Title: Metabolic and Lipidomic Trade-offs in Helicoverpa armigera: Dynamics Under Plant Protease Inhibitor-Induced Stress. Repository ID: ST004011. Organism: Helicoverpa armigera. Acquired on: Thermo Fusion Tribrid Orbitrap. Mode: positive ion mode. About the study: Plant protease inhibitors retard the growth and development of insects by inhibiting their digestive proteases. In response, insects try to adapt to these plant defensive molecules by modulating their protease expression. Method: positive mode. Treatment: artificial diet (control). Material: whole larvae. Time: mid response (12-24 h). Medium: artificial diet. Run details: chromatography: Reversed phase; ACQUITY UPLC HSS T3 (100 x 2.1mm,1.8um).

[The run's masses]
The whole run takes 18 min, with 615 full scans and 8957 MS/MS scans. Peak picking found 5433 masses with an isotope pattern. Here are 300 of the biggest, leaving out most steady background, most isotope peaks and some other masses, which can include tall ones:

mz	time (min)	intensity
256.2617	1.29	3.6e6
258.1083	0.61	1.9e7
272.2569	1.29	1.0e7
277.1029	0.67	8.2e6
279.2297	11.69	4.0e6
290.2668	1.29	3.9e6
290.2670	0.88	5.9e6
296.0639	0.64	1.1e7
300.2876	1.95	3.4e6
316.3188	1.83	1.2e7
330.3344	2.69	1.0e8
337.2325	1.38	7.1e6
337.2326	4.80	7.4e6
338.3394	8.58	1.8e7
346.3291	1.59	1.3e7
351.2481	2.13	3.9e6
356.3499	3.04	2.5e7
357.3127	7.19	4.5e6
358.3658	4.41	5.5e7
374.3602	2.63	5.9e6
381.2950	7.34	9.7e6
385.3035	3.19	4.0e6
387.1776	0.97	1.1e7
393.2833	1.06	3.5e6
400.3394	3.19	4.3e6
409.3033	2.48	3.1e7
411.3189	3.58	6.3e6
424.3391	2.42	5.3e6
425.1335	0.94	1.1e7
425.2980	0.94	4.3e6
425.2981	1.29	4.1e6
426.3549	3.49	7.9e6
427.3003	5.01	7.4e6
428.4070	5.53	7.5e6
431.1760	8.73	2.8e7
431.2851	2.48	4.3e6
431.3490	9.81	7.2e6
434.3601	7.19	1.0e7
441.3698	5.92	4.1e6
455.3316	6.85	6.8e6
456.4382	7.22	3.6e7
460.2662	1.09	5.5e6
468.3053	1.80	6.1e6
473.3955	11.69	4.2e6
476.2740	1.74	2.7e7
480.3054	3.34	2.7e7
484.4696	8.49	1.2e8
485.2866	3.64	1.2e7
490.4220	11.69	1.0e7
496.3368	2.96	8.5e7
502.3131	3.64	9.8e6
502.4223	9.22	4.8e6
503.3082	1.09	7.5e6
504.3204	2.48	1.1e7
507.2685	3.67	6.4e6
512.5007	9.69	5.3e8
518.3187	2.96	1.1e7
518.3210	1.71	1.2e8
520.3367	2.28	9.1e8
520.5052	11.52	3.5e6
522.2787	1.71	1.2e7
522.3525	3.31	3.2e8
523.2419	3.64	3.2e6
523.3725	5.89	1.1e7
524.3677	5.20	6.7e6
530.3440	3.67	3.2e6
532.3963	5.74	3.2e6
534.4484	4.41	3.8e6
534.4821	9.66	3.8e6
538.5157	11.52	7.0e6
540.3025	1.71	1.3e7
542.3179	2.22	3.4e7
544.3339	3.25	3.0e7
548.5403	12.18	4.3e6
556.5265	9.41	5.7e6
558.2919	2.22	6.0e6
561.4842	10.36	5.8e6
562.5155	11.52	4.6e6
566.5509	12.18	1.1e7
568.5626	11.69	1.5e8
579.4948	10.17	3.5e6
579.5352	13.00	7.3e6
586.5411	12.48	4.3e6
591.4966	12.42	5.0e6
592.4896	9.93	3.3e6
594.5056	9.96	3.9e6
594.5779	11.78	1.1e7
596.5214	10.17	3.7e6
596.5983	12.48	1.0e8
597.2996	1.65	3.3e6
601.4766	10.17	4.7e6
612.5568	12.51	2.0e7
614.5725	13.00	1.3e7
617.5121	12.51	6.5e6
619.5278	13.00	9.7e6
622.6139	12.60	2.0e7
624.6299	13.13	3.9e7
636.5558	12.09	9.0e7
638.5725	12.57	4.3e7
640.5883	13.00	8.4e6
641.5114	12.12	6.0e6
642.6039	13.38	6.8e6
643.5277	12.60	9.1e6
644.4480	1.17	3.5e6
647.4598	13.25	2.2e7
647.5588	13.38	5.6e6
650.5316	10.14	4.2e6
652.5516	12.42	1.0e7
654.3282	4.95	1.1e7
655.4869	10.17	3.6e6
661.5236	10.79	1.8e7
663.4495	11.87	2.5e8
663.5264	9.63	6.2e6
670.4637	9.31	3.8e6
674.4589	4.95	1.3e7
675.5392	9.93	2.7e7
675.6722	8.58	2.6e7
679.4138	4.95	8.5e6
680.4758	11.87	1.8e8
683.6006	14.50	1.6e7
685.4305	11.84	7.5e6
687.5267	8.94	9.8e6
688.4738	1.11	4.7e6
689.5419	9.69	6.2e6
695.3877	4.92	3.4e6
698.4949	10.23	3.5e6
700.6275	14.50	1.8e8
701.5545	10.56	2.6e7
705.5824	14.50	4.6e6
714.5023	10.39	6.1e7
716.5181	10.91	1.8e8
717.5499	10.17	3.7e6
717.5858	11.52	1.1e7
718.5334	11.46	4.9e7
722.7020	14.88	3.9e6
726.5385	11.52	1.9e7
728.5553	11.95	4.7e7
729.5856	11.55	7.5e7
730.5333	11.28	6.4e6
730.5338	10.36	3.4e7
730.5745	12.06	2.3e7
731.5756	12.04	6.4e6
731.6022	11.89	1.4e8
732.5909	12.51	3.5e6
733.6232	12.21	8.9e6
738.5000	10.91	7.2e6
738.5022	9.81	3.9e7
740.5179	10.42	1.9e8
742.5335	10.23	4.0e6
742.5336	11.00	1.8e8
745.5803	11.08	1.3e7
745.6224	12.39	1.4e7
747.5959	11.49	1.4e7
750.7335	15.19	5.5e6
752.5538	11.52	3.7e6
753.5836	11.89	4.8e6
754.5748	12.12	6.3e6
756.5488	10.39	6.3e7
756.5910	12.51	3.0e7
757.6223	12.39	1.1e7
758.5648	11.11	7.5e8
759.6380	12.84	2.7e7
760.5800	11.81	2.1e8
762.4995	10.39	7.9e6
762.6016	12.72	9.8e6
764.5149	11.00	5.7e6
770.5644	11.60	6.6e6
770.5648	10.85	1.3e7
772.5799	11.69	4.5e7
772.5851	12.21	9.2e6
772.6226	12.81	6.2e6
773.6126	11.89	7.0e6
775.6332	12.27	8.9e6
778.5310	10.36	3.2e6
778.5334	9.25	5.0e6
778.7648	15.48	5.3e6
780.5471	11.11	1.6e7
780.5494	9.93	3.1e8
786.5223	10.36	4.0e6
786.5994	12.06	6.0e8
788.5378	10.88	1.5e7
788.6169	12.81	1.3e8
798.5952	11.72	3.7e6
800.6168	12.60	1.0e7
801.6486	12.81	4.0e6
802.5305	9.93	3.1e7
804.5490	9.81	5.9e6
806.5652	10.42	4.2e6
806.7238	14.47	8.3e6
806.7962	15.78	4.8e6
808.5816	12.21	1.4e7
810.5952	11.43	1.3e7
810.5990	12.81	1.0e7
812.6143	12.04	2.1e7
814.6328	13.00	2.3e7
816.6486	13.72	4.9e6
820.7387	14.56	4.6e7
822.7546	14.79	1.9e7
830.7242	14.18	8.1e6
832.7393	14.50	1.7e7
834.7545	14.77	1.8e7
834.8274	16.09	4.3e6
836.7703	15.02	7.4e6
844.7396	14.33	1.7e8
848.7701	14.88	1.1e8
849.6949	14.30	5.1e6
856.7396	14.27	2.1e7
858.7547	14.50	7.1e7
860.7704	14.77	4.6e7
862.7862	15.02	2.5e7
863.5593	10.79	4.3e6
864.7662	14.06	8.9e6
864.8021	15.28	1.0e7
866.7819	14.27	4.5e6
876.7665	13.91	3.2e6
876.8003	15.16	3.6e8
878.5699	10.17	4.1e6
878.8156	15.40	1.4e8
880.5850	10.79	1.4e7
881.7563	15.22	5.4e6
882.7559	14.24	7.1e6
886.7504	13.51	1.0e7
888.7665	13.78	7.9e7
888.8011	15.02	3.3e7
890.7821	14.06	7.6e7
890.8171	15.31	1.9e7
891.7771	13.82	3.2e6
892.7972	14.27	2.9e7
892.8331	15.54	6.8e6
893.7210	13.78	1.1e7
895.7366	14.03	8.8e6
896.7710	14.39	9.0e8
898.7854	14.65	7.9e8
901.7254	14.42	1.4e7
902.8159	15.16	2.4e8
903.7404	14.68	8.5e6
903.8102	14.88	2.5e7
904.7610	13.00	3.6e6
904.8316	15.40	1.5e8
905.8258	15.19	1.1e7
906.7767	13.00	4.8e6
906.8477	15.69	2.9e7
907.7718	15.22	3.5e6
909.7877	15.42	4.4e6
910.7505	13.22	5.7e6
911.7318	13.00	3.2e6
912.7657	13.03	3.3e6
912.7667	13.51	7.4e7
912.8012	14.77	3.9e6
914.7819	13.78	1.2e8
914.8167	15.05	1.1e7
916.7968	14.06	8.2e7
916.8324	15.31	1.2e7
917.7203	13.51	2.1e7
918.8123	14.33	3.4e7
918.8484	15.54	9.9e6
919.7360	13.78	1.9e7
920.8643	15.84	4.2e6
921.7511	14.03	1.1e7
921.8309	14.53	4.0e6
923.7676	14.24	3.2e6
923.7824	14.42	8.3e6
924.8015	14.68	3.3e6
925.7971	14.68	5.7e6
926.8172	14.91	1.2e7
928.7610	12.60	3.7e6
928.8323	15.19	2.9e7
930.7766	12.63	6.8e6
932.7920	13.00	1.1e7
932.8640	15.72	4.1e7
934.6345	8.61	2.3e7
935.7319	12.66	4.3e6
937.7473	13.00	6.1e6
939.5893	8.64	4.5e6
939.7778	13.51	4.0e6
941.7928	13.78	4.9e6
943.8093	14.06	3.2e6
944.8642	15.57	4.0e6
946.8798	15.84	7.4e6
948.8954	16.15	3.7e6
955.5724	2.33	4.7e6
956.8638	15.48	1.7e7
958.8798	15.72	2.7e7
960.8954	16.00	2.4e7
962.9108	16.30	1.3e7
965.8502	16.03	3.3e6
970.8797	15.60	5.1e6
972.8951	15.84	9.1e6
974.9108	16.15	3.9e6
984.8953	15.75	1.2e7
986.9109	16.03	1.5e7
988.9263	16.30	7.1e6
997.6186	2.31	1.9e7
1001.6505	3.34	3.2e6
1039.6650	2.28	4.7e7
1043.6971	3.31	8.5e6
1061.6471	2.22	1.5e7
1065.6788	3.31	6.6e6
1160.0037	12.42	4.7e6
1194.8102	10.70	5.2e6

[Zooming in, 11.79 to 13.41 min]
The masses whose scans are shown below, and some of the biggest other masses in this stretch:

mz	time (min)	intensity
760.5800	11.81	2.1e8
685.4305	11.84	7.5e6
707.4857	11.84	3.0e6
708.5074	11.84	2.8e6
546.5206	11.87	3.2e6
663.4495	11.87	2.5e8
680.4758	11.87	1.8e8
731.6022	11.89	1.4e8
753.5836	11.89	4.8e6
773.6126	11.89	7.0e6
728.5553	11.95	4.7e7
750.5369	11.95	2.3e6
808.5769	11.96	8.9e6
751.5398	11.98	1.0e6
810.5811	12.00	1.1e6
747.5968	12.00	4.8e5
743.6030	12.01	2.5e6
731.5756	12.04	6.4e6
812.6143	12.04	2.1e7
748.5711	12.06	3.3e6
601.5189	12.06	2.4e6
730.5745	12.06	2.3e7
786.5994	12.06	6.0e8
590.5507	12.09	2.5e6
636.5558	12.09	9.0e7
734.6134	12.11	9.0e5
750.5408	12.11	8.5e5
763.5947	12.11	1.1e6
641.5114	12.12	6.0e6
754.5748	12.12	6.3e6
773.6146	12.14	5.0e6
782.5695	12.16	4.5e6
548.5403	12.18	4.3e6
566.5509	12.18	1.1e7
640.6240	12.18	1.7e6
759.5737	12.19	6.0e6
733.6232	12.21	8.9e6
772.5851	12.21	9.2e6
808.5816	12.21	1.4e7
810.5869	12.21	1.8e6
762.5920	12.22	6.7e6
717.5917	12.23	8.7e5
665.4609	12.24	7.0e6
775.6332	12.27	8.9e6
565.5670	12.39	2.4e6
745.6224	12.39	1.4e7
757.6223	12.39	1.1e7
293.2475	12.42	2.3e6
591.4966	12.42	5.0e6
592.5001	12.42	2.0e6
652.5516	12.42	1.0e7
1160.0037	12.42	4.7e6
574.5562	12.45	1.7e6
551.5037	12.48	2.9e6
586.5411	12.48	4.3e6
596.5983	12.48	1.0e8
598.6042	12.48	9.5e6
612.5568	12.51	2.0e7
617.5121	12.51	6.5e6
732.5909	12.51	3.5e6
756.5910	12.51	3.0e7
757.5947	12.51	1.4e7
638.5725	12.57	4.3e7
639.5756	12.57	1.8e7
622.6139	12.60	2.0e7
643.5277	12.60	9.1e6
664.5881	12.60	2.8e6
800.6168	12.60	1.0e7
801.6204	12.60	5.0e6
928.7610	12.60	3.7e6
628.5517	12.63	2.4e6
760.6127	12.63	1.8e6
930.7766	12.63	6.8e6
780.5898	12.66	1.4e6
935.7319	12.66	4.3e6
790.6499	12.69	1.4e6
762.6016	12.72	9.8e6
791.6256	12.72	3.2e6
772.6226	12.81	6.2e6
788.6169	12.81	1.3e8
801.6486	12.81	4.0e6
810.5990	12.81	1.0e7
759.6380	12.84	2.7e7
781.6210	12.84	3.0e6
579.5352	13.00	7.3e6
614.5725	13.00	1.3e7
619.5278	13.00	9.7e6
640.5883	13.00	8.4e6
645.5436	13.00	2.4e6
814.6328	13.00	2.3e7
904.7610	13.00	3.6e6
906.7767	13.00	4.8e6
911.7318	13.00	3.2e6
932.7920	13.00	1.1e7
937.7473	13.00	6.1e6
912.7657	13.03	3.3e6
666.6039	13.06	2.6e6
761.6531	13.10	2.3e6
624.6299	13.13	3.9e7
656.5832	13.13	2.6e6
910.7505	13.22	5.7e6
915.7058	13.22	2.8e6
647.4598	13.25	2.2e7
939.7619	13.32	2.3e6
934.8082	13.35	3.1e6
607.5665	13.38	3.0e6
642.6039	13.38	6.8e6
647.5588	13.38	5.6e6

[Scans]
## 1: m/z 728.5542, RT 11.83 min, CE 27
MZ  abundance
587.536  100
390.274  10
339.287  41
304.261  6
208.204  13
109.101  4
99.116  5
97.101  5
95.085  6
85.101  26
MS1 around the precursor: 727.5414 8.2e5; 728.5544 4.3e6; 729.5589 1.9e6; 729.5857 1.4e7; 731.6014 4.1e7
[M+H]+ of PE O-36:3, C41H78NO7P.
Peaks: 85.101 C6H13+ | 95.085 C7H11+ | 97.101 C7H13+ | 99.116 C7H15+ | 109.101 C8H13+ | 208.204 C14H26N+ | 304.261 C20H34NO+ | 339.287 C21H39O3+ | 587.536 C39H71O3+

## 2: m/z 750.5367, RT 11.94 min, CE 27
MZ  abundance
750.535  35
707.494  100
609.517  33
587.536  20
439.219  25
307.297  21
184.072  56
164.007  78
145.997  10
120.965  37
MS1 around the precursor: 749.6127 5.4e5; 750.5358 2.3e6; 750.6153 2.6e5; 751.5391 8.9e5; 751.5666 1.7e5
Elutes with scan 1, and together they fit one molecule, C41H78NO7P, as [M+H]+ there and [M+Na]+ here. So this ion is probably C41H78NNaO7P+.
Peaks: 145.997 C2H6NNaO3P+ | 164.007 C2H8NNaO4P+ | 439.219 C21H37NaO6P+ | 609.517 C39H70NaO3+ | 707.494 C39H73NaO7P+ (C2H5N lost) | 750.535 C41H78NNaO7P+ precursor

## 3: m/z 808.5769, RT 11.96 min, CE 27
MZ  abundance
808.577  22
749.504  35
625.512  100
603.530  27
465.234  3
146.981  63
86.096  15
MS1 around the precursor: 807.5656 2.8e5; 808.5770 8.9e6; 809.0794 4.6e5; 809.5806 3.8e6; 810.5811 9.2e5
Best ion formula, uncertain: C44H84NNaO8P+. A better scan would help confirm this.
Peaks: 86.096 C5H12N+ | 146.981 C2H5NaO4P+ | 749.504 C41H75NaO8P+ (C3H9N lost) | 808.577 C44H84NNaO8P+ precursor

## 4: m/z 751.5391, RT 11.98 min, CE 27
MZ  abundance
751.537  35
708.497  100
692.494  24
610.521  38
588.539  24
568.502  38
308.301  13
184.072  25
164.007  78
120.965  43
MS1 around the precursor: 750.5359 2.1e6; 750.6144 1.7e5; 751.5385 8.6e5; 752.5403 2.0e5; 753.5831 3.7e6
Best ion formula, uncertain: C41H78NNaO7P+. What was isolated is the M+1 isotope of that ion.

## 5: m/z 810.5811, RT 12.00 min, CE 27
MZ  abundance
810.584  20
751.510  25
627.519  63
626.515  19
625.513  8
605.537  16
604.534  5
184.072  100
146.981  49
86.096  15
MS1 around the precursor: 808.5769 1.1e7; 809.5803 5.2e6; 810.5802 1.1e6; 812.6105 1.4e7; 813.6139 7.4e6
Losses from the precursor: C3H9N to 751.510. By mass alone: 86.096 C5H12N+. No formula scored well. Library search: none.

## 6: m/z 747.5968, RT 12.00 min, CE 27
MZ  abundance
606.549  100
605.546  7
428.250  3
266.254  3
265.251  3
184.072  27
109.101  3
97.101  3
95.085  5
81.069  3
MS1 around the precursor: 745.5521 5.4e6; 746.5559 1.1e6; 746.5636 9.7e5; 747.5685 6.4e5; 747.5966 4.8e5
Candidate ion formulas, none certain: C42H83O10+ 0.35. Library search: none. The spectrum may be mixed.

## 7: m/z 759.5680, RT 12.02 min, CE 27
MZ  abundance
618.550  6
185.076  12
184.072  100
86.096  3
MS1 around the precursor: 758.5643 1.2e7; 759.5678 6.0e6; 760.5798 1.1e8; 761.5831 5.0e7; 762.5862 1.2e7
Ion formula C42H81NO8P+; adduct and structure open. What was isolated is the M+1 isotope of that ion.

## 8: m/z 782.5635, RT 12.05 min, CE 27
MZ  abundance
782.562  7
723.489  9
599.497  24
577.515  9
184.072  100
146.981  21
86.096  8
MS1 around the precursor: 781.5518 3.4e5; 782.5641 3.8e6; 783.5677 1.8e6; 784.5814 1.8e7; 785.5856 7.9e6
Best ion formula, uncertain: C42H82NNaO8P+.
Peaks: 86.096 C5H12N+ | 146.981 C2H5NaO4P+ | 723.489 C39H73NaO8P+ (C3H9N lost) | 782.562 C42H82NNaO8P+ precursor

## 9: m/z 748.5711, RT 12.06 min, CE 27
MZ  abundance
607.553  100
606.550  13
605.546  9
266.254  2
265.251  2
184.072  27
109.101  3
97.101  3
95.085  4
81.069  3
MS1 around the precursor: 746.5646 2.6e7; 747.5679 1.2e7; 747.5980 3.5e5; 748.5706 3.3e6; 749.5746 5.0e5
Losses from the precursor: C2H8NO4P to 607.553. Candidate ion formulas, none certain: C44H78NO8+ 0.32. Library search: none.

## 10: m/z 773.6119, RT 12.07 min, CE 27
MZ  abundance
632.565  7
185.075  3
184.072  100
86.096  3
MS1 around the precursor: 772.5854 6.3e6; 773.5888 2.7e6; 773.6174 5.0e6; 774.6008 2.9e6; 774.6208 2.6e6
Probably SM 38:2;O3, C43H85N2O7P, as [M+H]+.
Peaks: 184.072 C5H15NO4P+

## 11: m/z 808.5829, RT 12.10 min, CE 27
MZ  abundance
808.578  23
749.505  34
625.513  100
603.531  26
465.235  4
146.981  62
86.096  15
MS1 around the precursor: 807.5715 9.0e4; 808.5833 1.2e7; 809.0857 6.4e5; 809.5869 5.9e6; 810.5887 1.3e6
C44H84NNaO8P+; most likely C44H84NO8P as [M+Na]+. No structure assigned.
Peaks: 86.096 C5H12N+ | 146.981 C2H5NaO4P+ | 749.505 C41H75NaO8P+ (C3H9N lost) | 808.578 C44H84NNaO8P+ precursor

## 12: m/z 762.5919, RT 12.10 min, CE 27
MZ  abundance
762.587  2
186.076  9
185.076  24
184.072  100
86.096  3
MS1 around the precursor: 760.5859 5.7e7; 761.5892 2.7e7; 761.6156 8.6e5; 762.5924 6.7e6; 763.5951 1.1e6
Probably PC 34:1, C42H82NO8P, as [M+H]+. What was isolated is the M+2 isotope of that ion.

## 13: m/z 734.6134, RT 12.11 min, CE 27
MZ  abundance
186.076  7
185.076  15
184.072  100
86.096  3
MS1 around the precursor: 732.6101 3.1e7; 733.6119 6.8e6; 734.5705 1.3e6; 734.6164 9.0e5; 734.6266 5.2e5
Tentatively the lipid SM 35:1;O2 (C40H81N2O6P, [M+NH4]+). This ion alone may not settle the call. The spectrum may be mixed.

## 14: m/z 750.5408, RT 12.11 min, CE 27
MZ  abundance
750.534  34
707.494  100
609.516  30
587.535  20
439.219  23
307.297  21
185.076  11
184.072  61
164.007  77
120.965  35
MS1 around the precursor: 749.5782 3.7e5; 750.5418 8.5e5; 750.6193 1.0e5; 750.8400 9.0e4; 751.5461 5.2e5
Best ion formula, uncertain: C41H78NNaO7P+. A better scan would help confirm this.
Peaks: 164.007 C2H8NNaO4P+ | 439.219 C21H37NaO6P+ | 609.516 C39H70NaO3+ | 707.494 C39H73NaO7P+ (C2H5N lost) | 750.534 C41H78NNaO7P+ precursor

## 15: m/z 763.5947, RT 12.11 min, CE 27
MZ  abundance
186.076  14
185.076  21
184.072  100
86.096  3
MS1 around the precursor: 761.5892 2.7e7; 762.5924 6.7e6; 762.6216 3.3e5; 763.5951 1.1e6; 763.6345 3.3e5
Probably PC 34:0, C42H84NO8P, as [M+H]+. What was isolated is the M+1 isotope of that ion.

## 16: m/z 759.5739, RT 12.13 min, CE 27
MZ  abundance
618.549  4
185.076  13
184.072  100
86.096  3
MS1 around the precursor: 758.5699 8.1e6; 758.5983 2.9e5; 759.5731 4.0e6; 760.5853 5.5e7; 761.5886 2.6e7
[M+H]+ of PC 34:2, C42H80NO8P. What was isolated is the M+1 isotope of that ion.

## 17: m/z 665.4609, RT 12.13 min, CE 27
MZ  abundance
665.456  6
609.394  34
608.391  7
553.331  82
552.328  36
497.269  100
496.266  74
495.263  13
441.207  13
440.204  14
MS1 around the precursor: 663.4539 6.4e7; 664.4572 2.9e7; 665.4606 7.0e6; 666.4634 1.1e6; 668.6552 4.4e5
Best ion formula, uncertain: C42H64O4P+. What was isolated is the M+2 isotope of that ion.

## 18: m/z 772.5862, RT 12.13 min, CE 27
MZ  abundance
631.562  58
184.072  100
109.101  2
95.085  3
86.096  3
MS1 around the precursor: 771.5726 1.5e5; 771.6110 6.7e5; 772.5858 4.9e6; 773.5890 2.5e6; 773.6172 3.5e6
Ion formula C43H83NO8P+; adduct and structure open. Class: Glycerophospholipids.
Peaks: 184.072 C5H15NO4P+ | 631.562 C41H75O4+

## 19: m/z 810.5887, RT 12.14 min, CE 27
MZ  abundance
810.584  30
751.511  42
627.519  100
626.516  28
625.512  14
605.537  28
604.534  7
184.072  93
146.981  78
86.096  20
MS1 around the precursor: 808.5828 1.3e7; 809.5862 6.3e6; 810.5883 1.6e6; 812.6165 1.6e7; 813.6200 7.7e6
Ion formula C46H85NO8P+; adduct and structure open.

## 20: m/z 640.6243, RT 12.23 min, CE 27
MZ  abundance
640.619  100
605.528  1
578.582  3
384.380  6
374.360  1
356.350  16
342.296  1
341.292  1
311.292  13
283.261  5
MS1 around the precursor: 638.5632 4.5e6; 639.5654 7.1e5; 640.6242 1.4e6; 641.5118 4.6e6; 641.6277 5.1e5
Best ion formula, uncertain: C40H82NO4+.
Peaks: 283.261 C18H35O2+ | 311.292 C20H39O2+ | 356.350 C22H46NO2+ | 384.380 C24H50NO2+ | 578.582 C38H76NO2+ (C2H6O2 lost) | 640.619 C40H82NO4+ precursor

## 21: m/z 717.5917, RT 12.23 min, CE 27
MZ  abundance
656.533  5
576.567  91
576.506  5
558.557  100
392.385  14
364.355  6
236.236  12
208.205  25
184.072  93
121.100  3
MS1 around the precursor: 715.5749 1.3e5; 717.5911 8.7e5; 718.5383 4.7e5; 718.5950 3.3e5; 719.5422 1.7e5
Ion formula C40H82N2O6P+; adduct and structure open. Class: Organic phosphoric acids and derivatives.
Peaks: 184.072 C5H15NO4P+ | 208.205 C14H26N+ | 236.236 C16H30N+ | 364.355 C24H46NO+ | 392.385 C26H50NO+ | 558.557 C38H72NO+ | 576.506 C33H71NO4P+ | 576.567 C38H74NO2+ | 656.533 C38H75NO5P+ (C2H7NO lost)

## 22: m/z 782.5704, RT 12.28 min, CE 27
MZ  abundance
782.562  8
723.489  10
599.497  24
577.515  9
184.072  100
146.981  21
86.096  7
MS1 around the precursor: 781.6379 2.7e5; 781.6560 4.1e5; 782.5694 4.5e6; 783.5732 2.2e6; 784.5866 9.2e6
Ion formula C42H82NNaO8P+; adduct and structure open. This ion alone may not settle the call.
Peaks: 86.096 C5H12N+ | 146.981 C2H5NaO4P+ | 723.489 C39H73NaO8P+ (C3H9N lost) | 782.562 C42H82NNaO8P+ precursor

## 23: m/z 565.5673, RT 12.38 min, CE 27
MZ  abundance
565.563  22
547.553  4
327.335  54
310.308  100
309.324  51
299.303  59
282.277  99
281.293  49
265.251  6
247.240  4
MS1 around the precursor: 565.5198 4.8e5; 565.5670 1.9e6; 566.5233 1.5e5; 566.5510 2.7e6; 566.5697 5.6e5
Tentatively N-[2-(hexadecanoylamino)ethyl]octadecanamide, CCCCCCCCCCCCCCCCCC(=O)NCCNC(=O)CCCCCCCCCCCCCCC or a related isomer (C36H72N2O2, [M+H]+).
Structure candidates for C36H72N2O2 [M+H]+, most likely first: N-[2-(hexadecanoylamino)ethyl]octadecanamide, CCCCCCCCCCCCCCCCCC(=O)NCCNC(=O)CCCCCCCCCCCCCCC: 0.42 | not listed: 0.58
Peaks: 265.251 C18H33O+ | 281.293 C18H37N2+ | 282.277 C18H36NO+ | 299.303 C18H39N2O+ | 309.324 C20H41N2+ | 310.308 C20H40NO+ | 327.335 C20H43N2O+ | 565.563 C36H73N2O2+ precursor

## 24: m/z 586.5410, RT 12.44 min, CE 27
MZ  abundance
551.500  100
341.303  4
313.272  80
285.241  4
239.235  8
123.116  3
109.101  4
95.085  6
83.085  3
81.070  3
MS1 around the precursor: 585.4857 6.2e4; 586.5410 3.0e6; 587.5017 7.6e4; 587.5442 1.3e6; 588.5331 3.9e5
diacylglycerol; DG 16:0_16:0; C35H68O5; [M+NH4]+.
Peaks: 95.085 C7H11+ | 109.101 C8H13+ | 239.235 C16H31O+ | 313.272 C19H37O3+ | 551.500 C35H67O4+ (H2O + NH3 lost)

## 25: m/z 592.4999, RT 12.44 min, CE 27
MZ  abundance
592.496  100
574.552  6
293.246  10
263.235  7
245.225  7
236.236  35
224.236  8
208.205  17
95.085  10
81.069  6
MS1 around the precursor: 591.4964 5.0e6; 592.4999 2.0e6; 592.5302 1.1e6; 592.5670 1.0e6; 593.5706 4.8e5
Best ion formula, uncertain: C35H68NaO5+. What was isolated is the M+1 isotope of that ion. The spectrum may be mixed.

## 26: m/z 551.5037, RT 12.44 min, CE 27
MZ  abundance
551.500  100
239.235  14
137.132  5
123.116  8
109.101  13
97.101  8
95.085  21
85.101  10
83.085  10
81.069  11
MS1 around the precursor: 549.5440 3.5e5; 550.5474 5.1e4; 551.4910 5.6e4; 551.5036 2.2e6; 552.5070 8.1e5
Appears at about the same time as scan 24, and together they fit one molecule, C35H68O5, as [M+NH4]+ there and [M+H-H2O]+ here. The ion is then C35H67O4+.
Peaks: 81.069 C6H9+ | 83.085 C6H11+ | 85.101 C6H13+ | 95.085 C7H11+ | 97.101 C7H13+ | 109.101 C8H13+ | 123.116 C9H15+ | 137.132 C10H17+ | 239.235 C16H31O+ | 551.500 C35H67O4+ precursor

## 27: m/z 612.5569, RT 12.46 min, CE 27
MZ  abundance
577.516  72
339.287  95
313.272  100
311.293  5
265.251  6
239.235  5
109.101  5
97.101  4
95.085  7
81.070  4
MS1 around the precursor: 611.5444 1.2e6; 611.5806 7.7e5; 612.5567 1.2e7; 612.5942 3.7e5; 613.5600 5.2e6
DG 16:0_18:1, C37H70O5, [M+NH4]+; diacylglycerol by its class-specific fragments.
Peaks: 81.070 C6H9+ | 95.085 C7H11+ | 109.101 C8H13+ | 239.235 C16H31O+ | 265.251 C18H33O+ | 311.293 C20H39O2+ | 313.272 C19H37O3+ | 339.287 C21H39O3+ | 577.516 C37H69O4+ (H2O + NH3 lost)

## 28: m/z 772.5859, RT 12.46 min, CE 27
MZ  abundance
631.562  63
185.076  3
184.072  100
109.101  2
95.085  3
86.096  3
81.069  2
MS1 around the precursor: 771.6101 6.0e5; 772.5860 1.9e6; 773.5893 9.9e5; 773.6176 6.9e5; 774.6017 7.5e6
Ion formula C43H83NO8P+; adduct and structure open. Class: Glycerophospholipids.
Peaks: 184.072 C5H15NO4P+ | 631.562 C41H75O4+

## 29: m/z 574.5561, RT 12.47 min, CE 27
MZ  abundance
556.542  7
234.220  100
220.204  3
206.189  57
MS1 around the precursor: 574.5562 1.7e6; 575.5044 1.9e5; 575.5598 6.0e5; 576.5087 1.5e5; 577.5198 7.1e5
Ion formula C38H72NO2+; adduct and structure open.
Peaks: 206.189 C14H24N+ | 234.220 C16H28N+ | 556.542 C38H70NO+ (H2O lost)

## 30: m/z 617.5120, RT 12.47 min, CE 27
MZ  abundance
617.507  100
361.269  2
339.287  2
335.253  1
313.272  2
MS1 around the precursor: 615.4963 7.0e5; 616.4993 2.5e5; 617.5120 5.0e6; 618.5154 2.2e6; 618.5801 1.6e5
Appears at about the same time as scan 27, and the two masses fit one molecule, C37H70O5, as [M+NH4]+ there and [M+Na]+ here. The ion is then C37H70NaO5+.
Peaks: 313.272 C19H37O3+ | 361.269 C21H38NaO3+ | 617.507 C37H70NaO5+ precursor

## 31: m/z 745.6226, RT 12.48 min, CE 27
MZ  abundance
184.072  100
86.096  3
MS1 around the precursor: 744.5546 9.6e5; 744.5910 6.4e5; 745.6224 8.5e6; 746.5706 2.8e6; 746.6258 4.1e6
C42H86N2O6P+; most likely C42H85N2O6P as [M+H]+. No structure assigned.
Peaks: 184.072 C5H15NO4P+

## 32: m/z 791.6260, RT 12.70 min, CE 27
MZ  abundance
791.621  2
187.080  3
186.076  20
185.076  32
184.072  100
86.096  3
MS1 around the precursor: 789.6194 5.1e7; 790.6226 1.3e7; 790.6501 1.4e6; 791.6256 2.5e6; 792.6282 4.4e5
Best ion formula, uncertain: C43H88N2O8P+. This ion alone may not settle the call.
Peaks: 184.072 C5H15NO4P+ | 791.621 C43H88N2O8P+ precursor

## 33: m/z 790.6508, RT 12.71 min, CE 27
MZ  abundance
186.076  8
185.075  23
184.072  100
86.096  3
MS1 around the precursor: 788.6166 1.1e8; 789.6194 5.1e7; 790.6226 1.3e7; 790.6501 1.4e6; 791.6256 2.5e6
Probably PC O-36:2, C44H86NO7P, as [M+NH4]+. What was isolated is the M+1 isotope of that ion. The spectrum may be mixed.

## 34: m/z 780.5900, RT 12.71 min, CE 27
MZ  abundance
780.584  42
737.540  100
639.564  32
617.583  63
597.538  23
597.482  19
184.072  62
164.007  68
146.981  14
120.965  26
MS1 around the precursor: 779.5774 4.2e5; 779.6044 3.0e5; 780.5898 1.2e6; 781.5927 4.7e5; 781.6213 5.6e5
Ion formula C43H84NNaO7P+; adduct and structure open. This ion alone may not settle the call.
Peaks: 146.981 C2H5NaO4P+ | 164.007 C2H8NNaO4P+ | 639.564 C41H76NaO3+ | 737.540 C41H79NaO7P+ (C2H5N lost) | 780.584 C43H84NNaO7P+ precursor

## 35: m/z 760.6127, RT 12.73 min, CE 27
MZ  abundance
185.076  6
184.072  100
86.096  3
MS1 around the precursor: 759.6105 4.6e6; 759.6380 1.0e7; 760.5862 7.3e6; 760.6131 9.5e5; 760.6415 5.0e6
[M+H]+ of PC O-35:1, C43H86NO7P.
Peaks: 184.072 C5H15NO4P+

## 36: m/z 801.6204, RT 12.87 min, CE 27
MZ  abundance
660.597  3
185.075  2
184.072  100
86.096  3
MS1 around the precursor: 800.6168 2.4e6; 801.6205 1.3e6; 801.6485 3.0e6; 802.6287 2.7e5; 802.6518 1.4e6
Best ion formula, uncertain: C45H87NO8P+. The spectrum may be mixed.

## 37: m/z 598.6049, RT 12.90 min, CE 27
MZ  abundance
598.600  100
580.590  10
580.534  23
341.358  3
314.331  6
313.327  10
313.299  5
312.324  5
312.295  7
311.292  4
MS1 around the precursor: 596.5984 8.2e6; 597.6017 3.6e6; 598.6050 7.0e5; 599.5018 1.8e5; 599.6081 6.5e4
Best ion formula, uncertain: C38H78NO3+. What was isolated is the M+2 isotope of that ion.

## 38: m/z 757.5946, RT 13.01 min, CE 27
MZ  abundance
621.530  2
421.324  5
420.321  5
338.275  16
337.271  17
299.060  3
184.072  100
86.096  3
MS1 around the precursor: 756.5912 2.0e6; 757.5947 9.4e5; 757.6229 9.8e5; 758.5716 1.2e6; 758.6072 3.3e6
Ion formula C43H83NO7P+; adduct and structure open. Class: Glycerophospholipids. What was isolated is the M+1 isotope of that ion. The spectrum may be mixed.

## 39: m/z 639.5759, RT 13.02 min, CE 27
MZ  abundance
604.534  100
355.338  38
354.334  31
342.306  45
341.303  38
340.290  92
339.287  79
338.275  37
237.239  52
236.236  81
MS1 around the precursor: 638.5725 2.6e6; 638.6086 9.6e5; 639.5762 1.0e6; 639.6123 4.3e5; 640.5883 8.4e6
Ion formula C39H76NO5+; adduct and structure open. What was isolated is the M+1 isotope of that ion.

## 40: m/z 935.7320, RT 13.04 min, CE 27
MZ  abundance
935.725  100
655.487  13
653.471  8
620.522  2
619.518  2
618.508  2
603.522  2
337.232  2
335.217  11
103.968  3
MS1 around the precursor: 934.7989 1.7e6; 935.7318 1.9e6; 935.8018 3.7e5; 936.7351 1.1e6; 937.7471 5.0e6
Best ion formula, uncertain: C57H100NaO8+.

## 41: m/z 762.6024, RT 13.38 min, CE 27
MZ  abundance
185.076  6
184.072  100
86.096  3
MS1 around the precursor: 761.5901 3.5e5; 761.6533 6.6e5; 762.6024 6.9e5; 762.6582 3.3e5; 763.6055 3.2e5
PC 34:0, C42H84NO8P, [M+H]+; phosphatidylcholine by its class-specific fragments. Only the total of carbons and double bonds is known.
Peaks: 184.072 C5H15NO4P+

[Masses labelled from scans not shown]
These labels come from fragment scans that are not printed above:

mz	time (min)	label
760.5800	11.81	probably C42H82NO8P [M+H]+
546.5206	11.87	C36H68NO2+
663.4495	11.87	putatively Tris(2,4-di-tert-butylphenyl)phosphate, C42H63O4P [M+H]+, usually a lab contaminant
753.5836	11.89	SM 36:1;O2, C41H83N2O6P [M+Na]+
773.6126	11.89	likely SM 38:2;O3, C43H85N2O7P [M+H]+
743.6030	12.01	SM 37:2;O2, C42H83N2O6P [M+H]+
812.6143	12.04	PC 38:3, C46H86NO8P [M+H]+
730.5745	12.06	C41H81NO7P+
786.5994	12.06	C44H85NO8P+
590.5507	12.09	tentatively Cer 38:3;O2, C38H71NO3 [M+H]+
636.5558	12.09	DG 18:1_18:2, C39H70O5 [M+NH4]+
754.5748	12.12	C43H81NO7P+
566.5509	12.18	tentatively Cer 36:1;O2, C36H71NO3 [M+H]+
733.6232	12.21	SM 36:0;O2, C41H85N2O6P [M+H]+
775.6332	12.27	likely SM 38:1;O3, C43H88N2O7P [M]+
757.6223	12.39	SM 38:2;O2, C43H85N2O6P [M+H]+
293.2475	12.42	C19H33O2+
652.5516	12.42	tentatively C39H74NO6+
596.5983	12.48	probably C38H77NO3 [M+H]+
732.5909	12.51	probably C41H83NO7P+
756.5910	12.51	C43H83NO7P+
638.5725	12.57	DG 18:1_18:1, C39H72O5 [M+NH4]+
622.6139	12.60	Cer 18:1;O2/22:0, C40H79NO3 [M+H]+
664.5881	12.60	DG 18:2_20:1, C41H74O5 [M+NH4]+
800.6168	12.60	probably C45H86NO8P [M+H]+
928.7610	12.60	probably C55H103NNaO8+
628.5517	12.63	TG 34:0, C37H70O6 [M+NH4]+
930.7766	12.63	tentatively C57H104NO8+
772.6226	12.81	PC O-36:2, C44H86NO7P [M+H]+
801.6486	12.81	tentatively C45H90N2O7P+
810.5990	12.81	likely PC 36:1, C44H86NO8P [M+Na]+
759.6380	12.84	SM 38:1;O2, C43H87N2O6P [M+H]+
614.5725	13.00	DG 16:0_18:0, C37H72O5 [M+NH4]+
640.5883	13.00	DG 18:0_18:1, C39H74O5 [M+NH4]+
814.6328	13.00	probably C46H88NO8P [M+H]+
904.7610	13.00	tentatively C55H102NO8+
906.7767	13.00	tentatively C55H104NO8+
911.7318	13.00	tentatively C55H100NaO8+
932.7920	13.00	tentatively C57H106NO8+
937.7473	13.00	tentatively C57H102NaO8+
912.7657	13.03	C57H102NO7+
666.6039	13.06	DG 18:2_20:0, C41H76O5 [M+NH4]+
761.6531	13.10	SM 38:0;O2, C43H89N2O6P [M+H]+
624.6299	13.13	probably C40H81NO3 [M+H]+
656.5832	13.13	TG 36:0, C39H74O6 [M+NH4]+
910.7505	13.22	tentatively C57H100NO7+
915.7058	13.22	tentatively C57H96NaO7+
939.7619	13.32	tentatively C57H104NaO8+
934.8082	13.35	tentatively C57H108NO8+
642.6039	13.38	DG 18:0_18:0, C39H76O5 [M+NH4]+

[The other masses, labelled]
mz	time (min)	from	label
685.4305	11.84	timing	probably [M+Na]+ of the molecule that gives 663.4495 (putatively Tris(2,4-di-tert-butylphenyl)phosphate), usually a lab contaminant
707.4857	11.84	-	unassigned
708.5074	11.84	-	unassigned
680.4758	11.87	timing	probably [M+NH4]+ of the molecule that gives 663.4495 (putatively Tris(2,4-di-tert-butylphenyl)phosphate), usually a lab contaminant
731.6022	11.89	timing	probably [M+H]+ of the molecule that gives 753.5836 (SM 36:1;O2)
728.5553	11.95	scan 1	PE O-36:3, C41H78NO7P [M+H]+
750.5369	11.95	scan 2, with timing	probably [M+Na]+ of the molecule that gives 728.5553 (PE O-36:3)
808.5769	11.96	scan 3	tentatively C44H84NNaO8P+
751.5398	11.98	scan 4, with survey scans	probably an isotope peak of 750.5369
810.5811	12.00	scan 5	unassigned
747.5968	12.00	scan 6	unassigned
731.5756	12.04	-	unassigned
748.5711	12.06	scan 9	unassigned
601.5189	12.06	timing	probably [M+H-H2O]+ of the molecule that gives 636.5558 (DG 18:1_18:2)
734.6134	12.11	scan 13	tentatively SM 35:1;O2, C40H81N2O6P [M+NH4]+ (the spectrum may be mixed)
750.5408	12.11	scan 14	tentatively C41H78NNaO7P+
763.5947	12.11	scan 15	perhaps an isotope peak of C42H85NO8P+
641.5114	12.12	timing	probably [M+Na]+ of the molecule that gives 636.5558 (DG 18:1_18:2)
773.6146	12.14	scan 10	likely SM 38:2;O3, C43H85N2O7P [M+H]+
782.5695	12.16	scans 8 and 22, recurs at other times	tentatively C42H82NNaO8P+ (perhaps background, or a peak's tail)
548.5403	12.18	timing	probably [M+H-H2O]+ of the molecule that gives 566.5509 (tentatively Cer 36:1;O2)
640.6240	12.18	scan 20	tentatively C40H82NO4+
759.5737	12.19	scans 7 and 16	perhaps an isotope peak of C42H81NO8P+
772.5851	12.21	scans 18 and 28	C43H83NO8P+
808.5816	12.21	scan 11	probably C44H84NO8P [M+Na]+
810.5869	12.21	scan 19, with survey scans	probably an isotope peak of 808.5816, and not the ion that its scan alone suggests
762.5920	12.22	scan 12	perhaps an isotope peak of C42H83NO8P+
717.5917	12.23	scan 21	C40H82N2O6P+
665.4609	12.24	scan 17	perhaps an isotope peak of C42H64O4P+
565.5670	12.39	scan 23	tentatively N-[2-(hexadecanoylamino)ethyl]octadecanamide or an isomer, C36H72N2O2 [M+H]+, usually a lab contaminant
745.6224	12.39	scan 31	probably C42H85N2O6P [M+H]+
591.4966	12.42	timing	probably [M+Na]+ of the molecule that gives 586.5411 (DG 16:0_16:0)
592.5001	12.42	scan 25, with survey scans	probably an isotope peak of 591.4966
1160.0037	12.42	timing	probably [2M+Na]+ of the molecule that gives 586.5411 (DG 16:0_16:0)
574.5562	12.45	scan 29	C38H72NO2+
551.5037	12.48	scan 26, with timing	probably [M+H-H2O]+ of the molecule that gives 586.5411 (DG 16:0_16:0)
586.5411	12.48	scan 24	DG 16:0_16:0, C35H68O5 [M+NH4]+
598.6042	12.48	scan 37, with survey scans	probably an isotope peak of 596.5983
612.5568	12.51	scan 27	DG 16:0_18:1, C37H70O5 [M+NH4]+
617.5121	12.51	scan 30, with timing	probably [M+Na]+ of the molecule that gives 612.5568 (DG 16:0_18:1)
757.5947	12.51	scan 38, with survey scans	probably an isotope peak of 756.5910
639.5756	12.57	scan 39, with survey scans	probably an isotope peak of 638.5725
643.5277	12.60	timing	probably [M+Na]+ of the molecule that gives 638.5725 (DG 18:1_18:1)
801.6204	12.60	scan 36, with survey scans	probably an isotope peak of 800.6168
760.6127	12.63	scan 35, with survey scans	probably an isotope peak of 758.6068, and not the ion that its scan alone suggests
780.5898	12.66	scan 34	probably C43H84NNaO7P+
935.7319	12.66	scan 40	tentatively C57H100NaO8+
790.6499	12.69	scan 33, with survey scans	probably an isotope peak of 789.6453
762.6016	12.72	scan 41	PC 34:0, C42H84NO8P [M+H]+
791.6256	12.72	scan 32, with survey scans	probably an isotope peak of 788.6169, and not the ion that its scan alone suggests
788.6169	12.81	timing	probably [M+H]+ of the molecule that gives 810.5990 (likely PC 36:1)
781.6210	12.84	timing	probably [M+Na]+ of the molecule that gives 759.6380 (SM 38:1;O2)
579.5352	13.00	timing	probably [M+H-H2O]+ of the molecule that gives 614.5725 (DG 16:0_18:0)
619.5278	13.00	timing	probably [M+Na]+ of the molecule that gives 614.5725 (DG 16:0_18:0)
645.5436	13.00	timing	probably [M+Na]+ of the molecule that gives 640.5883 (DG 18:0_18:1)
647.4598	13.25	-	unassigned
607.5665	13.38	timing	probably [M+H-H2O]+ of the molecule that gives 642.6039 (DG 18:0_18:0)
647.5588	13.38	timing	probably [M+Na]+ of the molecule that gives 642.6039 (DG 18:0_18:0)

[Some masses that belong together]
- At 11.87 min, 3 masses probably come from one molecule, putatively Tris(2,4-di-tert-butylphenyl)phosphate (C42H63O4P), usually a lab contaminant: 663.4495 [M+H]+, 685.4305 [M+Na]+ and 680.4758 [M+NH4]+.
- At 11.89 min, 2 masses probably come from one molecule, SM 36:1;O2 (C41H83N2O6P): 753.5836 [M+Na]+ and 731.6022 [M+H]+.
- At 11.95 min, 2 masses probably come from one molecule, PE O-36:3 (C41H78NO7P): 728.5553 [M+H]+ and 750.5369 [M+Na]+.
- At 12.09 min, 3 masses probably come from one molecule, DG 18:1_18:2 (C39H70O5): 636.5558 [M+NH4]+, 641.5114 [M+Na]+ and 601.5189 [M+H-H2O]+.
- At 12.18 min, 2 masses probably come from one molecule, tentatively Cer 36:1;O2 (C36H71NO3): 566.5509 [M+H]+ and 548.5403 [M+H-H2O]+.
- At 12.48 min, 4 masses probably come from one molecule, DG 16:0_16:0 (C35H68O5): 586.5411 [M+NH4]+, 591.4966 [M+Na]+, 551.5037 [M+H-H2O]+ and 1160.0037 [2M+Na]+.
- At 12.51 min, 2 masses probably come from one molecule, DG 16:0_18:1 (C37H70O5): 612.5568 [M+NH4]+ and 617.5121 [M+Na]+.
- At 12.57 min, 2 masses probably come from one molecule, DG 18:1_18:1 (C39H72O5): 638.5725 [M+NH4]+ and 643.5277 [M+Na]+.
- At 12.81 min, 2 masses probably come from one molecule, likely PC 36:1 (C44H86NO8P): 810.5990 [M+Na]+ and 788.6169 [M+H]+.
- At 12.84 min, 2 masses probably come from one molecule, SM 38:1;O2 (C43H87N2O6P): 759.6380 [M+H]+ and 781.6210 [M+Na]+.
- At 13.00 min, 3 masses probably come from one molecule, DG 16:0_18:0 (C37H72O5): 614.5725 [M+NH4]+, 619.5278 [M+Na]+ and 579.5352 [M+H-H2O]+.
- At 13.00 min, 2 masses probably come from one molecule, DG 18:0_18:1 (C39H74O5): 640.5883 [M+NH4]+ and 645.5436 [M+Na]+.
- At 13.38 min, 3 masses probably come from one molecule, DG 18:0_18:0 (C39H76O5): 642.6039 [M+NH4]+, 647.5588 [M+Na]+ and 607.5665 [M+H-H2O]+.